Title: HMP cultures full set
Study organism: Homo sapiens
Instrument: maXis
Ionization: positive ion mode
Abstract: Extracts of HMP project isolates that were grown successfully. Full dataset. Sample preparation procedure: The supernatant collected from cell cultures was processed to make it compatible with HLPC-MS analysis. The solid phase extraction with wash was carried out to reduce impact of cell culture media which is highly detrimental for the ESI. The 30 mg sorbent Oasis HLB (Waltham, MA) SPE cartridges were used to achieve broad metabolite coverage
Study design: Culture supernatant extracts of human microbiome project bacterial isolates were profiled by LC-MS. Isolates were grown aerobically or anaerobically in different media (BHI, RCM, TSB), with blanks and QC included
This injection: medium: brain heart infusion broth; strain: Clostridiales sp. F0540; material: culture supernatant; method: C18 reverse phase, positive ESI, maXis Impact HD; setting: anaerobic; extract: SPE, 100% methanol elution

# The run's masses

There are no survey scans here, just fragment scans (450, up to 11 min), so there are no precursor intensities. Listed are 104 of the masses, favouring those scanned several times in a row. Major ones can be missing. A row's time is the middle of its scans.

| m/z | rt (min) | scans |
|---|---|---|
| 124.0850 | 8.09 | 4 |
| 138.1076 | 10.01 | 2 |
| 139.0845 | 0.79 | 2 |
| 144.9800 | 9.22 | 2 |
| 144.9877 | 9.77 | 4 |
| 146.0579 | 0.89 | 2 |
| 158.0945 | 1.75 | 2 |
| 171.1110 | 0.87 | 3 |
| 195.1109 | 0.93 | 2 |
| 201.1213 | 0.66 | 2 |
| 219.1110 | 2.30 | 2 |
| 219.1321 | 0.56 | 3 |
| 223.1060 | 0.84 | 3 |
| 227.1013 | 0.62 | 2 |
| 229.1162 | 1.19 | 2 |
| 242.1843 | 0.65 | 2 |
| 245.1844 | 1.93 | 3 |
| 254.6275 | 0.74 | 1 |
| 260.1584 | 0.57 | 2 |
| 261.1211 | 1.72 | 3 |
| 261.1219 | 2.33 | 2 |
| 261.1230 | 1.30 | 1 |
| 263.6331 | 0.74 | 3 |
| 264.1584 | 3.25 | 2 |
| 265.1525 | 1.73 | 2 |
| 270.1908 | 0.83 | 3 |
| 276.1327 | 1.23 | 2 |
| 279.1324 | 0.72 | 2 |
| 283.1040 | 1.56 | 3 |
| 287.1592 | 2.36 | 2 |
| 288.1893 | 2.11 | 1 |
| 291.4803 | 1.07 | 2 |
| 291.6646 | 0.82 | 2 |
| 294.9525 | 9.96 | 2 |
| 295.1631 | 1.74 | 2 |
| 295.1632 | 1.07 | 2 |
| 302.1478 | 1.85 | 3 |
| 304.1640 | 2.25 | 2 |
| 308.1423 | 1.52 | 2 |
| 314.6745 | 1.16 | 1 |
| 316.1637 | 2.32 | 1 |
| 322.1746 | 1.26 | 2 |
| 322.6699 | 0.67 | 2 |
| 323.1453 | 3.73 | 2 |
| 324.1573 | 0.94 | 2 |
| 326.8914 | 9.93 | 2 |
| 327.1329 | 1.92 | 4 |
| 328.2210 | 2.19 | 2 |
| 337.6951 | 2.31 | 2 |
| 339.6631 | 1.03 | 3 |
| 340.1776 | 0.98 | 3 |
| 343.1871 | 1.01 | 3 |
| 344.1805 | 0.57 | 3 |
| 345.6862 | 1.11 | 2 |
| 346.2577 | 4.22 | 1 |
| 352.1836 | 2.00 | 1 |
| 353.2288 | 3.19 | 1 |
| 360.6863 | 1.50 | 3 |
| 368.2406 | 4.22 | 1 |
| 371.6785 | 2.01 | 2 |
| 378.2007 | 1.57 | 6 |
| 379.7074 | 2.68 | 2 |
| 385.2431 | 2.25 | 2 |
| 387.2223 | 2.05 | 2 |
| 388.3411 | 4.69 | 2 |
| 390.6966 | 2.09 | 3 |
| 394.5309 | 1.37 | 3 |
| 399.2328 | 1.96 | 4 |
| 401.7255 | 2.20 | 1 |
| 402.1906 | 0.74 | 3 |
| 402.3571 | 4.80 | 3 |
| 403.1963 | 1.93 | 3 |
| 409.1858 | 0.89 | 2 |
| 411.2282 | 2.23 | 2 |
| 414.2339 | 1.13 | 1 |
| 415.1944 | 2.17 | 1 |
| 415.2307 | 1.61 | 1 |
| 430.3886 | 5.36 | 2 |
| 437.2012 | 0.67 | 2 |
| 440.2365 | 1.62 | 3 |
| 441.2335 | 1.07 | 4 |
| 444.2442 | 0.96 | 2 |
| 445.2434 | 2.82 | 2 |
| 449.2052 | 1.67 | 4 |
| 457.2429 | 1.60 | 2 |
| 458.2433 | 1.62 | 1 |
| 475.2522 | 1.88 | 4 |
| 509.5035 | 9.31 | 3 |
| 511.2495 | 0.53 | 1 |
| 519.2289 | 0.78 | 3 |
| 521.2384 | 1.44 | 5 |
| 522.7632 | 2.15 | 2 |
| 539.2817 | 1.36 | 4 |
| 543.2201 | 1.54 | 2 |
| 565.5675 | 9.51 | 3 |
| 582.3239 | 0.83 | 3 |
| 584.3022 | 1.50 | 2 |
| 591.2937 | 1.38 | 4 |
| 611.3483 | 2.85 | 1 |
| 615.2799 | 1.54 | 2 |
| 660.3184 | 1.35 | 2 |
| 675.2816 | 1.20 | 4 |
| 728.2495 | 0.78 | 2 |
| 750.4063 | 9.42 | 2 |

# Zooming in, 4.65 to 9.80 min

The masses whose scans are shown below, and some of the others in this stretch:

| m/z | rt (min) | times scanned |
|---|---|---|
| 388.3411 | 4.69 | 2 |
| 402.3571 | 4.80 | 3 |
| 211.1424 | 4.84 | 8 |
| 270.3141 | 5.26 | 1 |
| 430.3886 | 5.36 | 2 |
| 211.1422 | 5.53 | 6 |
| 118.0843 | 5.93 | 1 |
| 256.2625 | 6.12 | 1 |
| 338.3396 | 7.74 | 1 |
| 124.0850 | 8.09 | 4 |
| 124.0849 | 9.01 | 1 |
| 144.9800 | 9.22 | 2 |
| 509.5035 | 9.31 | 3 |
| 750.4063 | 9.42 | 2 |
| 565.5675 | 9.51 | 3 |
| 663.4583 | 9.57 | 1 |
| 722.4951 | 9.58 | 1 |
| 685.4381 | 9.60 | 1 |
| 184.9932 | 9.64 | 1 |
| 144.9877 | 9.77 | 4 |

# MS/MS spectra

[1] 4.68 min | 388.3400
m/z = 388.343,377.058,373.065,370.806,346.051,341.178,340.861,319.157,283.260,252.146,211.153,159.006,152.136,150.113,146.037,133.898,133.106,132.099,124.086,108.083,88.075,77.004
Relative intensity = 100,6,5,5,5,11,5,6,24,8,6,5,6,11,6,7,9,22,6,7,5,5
Tentative composition C22H46NO4+. A better scan would help confirm this.

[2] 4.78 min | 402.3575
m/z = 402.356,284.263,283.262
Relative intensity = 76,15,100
[M]+ of C23H48NO4; probably 2-hexadecanoyloxyethyl-bis(2-hydroxyethyl)-methylazanium, CCCCCCCCCCCCCCCC(=O)OCC[N+](C)(CCO)CCO or a near isomer. Estimated probability 0.70.
Peaks:
- 402.356 C23H48NO4+ precursor
- 283.262 C18H35O2+

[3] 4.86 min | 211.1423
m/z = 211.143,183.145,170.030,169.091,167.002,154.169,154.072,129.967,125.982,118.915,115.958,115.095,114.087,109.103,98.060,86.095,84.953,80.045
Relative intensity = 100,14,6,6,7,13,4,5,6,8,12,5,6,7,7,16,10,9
Ion formula C11H19N2O2+; adduct and structure open. A better scan would help confirm this.

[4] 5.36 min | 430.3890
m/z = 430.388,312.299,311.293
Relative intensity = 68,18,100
Ion formula C25H52NO4+; adduct and structure open. A better scan would help confirm this. Estimated probability 0.96.
Candidates for C25H52NO4 [M]+, with the chance of each:
- bis(2-hydroxyethyl)-methyl-(2-octadecanoyloxyethyl)azanium, CCCCCCCCCCCCCCCCCC(=O)OCC[N+](C)(CCO)CCO, p=0.35
- something else, p=0.65
Peaks:
- 430.388 C25H52NO4+ precursor
- 311.293 C20H39O2+

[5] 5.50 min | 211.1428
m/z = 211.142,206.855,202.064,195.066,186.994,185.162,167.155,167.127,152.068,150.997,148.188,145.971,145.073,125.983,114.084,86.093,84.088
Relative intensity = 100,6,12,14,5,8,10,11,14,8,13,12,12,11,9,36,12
Ion formula C11H19N2O2+; adduct and structure open. A better scan would help confirm this. Much of the strong signal is not assigned to this ion.

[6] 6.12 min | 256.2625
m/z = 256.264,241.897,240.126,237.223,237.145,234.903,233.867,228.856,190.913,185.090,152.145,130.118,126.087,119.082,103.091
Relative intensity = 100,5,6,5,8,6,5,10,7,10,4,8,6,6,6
Tentative composition C16H34NO+. A better scan would help confirm this.

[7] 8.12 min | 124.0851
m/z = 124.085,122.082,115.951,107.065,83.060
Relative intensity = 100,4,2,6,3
Tentative composition C4H11N3Na+. A better scan would help confirm this.

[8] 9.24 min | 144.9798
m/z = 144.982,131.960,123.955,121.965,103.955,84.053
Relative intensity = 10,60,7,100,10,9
Reads as inorganic or metal-containing ion. Estimated probability 0.80.

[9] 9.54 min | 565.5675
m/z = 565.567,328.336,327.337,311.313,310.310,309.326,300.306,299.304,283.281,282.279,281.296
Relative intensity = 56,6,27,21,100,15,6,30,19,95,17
[M+H]+ of C36H72N2O2; probably N-[2-(hexadecanoylamino)ethyl]octadecanamide, CCCCCCCCCCCCCCCCCC(=O)NCCNC(=O)CCCCCCCCCCCCCCC or a near isomer. Estimated probability 0.73. Likely class: Fatty Acyls.
Peaks:
- 565.567 C36H73N2O2+ precursor
- 327.337 C20H43N2O+
- 310.310 C20H40NO+
- 309.326 C20H41N2+
- 299.304 C18H39N2O+
- 282.279 C18H36NO+
- 281.296 C18H37N2+

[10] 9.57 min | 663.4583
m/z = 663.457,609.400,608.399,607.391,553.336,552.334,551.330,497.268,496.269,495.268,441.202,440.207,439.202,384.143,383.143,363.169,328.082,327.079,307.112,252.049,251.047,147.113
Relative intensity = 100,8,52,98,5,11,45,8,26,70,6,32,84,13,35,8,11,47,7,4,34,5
[M+H]+, C42H63O4P, CC(C)(C)c1ccc(OP(=O)(Oc2ccc(C(C)(C)C)cc2C(C)(C)C)Oc2ccc(C(C)(C)C)cc2C(C)(C)C)c(C(C)(C)C)c1, Tris(2,4-di-tert-butylphenyl)phosphate [level 2].
Peaks:
- 663.457 C42H64O4P+ precursor
- 608.399 C38H57O4P+•
- 607.391 C38H56O4P+ loss of C4H8
- 551.330 C34H48O4P+
- 439.202 C26H32O4P+

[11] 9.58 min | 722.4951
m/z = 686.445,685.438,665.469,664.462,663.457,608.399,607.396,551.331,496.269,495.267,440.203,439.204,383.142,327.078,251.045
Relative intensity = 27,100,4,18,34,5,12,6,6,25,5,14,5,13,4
Ranked ion formulas (unconfirmed): C37H73NO10P+, score 0.23.

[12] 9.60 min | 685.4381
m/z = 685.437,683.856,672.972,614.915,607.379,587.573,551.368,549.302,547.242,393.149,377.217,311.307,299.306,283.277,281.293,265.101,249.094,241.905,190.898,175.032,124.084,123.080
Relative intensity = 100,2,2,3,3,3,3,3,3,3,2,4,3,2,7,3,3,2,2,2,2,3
Comes out with scan 10, and together they fit one molecule, C42H63O4P, as [M+H]+ there and [M+Na]+ here. So this ion is probably C42H63NaO4P+.

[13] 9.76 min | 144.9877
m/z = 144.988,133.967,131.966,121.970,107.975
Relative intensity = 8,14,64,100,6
Reads as inorganic or metal-containing ion. A better scan would help confirm this. Estimated probability 0.77.

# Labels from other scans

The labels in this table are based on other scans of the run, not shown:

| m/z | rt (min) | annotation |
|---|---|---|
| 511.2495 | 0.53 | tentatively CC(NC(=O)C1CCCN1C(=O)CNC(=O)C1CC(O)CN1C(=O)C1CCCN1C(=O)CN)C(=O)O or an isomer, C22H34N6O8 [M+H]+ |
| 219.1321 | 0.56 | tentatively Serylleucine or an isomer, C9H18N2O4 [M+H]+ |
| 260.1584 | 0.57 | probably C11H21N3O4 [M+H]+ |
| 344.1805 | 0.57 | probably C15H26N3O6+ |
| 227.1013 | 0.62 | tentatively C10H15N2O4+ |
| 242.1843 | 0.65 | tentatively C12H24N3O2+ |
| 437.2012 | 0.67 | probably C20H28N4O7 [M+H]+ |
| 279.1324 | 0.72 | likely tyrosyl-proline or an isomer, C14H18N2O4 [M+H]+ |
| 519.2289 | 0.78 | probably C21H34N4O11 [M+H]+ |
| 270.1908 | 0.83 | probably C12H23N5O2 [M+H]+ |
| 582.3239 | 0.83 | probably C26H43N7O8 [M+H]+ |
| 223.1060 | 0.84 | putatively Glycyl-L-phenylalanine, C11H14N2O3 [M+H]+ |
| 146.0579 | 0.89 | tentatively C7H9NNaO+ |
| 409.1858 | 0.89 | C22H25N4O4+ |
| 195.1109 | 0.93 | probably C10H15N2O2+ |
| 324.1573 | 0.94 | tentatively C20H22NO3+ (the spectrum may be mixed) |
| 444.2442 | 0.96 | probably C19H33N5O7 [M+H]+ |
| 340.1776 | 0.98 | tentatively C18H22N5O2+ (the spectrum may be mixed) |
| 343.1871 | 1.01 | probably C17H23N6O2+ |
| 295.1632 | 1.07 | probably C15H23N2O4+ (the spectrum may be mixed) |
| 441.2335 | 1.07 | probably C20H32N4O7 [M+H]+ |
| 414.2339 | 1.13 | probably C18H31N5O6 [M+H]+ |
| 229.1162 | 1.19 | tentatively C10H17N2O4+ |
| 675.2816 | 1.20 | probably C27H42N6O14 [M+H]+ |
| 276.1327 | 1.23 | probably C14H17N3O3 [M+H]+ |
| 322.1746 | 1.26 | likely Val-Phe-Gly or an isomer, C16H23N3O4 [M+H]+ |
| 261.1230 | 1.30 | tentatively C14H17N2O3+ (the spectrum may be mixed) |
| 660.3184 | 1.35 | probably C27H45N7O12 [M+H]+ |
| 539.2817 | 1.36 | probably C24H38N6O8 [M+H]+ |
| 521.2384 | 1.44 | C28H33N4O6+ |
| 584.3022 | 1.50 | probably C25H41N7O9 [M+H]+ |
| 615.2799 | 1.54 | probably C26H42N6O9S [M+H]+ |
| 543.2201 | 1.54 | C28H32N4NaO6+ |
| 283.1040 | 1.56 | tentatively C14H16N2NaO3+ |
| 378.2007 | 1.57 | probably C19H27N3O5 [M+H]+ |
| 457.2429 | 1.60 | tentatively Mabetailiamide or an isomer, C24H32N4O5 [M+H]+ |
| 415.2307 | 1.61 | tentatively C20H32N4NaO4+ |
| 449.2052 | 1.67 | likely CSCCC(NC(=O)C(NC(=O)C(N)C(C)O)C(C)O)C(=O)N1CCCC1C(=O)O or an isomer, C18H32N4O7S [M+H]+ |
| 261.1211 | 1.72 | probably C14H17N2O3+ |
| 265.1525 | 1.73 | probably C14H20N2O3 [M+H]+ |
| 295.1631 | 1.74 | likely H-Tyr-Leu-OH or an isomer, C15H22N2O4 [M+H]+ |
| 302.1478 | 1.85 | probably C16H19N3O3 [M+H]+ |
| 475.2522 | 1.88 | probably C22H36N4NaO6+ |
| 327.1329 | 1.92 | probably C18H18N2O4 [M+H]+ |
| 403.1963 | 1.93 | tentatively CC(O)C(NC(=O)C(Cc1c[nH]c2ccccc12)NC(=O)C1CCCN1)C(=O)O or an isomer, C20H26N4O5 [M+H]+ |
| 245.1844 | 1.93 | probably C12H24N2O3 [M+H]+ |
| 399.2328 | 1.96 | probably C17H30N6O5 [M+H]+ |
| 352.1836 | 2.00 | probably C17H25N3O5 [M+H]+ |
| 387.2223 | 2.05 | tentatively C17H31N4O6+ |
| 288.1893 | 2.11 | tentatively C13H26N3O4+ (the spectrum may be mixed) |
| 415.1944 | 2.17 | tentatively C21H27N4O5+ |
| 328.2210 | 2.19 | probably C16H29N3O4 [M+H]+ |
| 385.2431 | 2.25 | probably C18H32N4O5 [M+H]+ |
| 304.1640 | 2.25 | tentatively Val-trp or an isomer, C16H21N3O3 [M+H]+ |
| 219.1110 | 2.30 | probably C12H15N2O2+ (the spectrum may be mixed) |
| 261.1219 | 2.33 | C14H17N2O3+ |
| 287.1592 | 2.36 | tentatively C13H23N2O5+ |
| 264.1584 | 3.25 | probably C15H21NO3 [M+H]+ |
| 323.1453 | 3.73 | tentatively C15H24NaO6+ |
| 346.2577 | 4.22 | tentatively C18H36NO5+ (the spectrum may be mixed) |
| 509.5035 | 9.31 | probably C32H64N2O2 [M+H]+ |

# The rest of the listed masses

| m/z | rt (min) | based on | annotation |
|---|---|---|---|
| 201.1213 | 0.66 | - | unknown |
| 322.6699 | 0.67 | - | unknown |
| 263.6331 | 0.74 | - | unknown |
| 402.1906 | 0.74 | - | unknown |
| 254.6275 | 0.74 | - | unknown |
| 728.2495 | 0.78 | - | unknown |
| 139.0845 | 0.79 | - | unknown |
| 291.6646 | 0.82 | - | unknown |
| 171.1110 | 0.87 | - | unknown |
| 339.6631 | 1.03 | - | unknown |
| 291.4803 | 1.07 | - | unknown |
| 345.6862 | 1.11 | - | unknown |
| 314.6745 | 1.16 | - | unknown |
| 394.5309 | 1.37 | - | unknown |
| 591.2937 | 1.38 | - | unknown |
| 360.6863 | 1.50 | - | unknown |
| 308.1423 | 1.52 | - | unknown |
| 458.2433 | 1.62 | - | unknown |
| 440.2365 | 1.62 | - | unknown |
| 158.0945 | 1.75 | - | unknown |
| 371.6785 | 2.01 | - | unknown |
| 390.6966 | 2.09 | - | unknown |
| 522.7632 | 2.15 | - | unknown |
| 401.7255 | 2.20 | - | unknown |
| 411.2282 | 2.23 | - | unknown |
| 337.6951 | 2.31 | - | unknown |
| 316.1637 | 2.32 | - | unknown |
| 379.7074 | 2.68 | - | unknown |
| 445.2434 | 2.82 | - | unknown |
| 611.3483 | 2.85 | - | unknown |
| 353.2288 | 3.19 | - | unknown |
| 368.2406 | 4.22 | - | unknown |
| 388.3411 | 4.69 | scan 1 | tentatively C22H46NO4+ |
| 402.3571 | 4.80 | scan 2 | likely 2-hexadecanoyloxyethyl-bis(2-hydroxyethyl)-methylazanium or an isomer, C23H48NO4 [M]+, usually a lab contaminant |
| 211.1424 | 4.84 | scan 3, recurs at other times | probably C11H19N2O2+ (perhaps background, or a peak's tail) |
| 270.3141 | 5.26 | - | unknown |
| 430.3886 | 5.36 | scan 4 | probably C25H52NO4+ |
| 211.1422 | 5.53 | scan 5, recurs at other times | probably C11H19N2O2+ (the spectrum may be mixed) (perhaps background, or a peak's tail) |
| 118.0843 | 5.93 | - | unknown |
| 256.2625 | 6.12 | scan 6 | tentatively C16H34NO+ |
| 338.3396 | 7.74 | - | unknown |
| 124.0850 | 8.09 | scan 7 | tentatively C4H11N3Na+ |
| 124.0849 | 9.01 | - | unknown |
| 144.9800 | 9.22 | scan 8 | probably an inorganic or metal-containing ion |
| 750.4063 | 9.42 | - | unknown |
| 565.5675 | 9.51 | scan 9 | likely N-[2-(hexadecanoylamino)ethyl]octadecanamide or an isomer, C36H72N2O2 [M+H]+, usually a lab contaminant |
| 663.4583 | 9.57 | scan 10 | putatively Tris(2,4-di-tert-butylphenyl)phosphate, C42H63O4P [M+H]+, usually a lab contaminant |
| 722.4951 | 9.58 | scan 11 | unknown |
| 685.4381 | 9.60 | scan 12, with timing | probably [M+Na]+ of the molecule that gives 663.4583 (putatively Tris(2,4-di-tert-butylphenyl)phosphate), usually a lab contaminant |
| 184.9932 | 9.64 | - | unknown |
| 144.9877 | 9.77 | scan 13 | probably an inorganic or metal-containing ion |
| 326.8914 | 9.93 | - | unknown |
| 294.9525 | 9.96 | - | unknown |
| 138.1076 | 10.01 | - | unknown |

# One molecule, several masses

- At 9.57 min, 2 masses probably come from one molecule, putatively Tris(2,4-di-tert-butylphenyl)phosphate (C42H63O4P), usually a lab contaminant: 663.4583 [M+H]+ and 685.4381 [M+Na]+.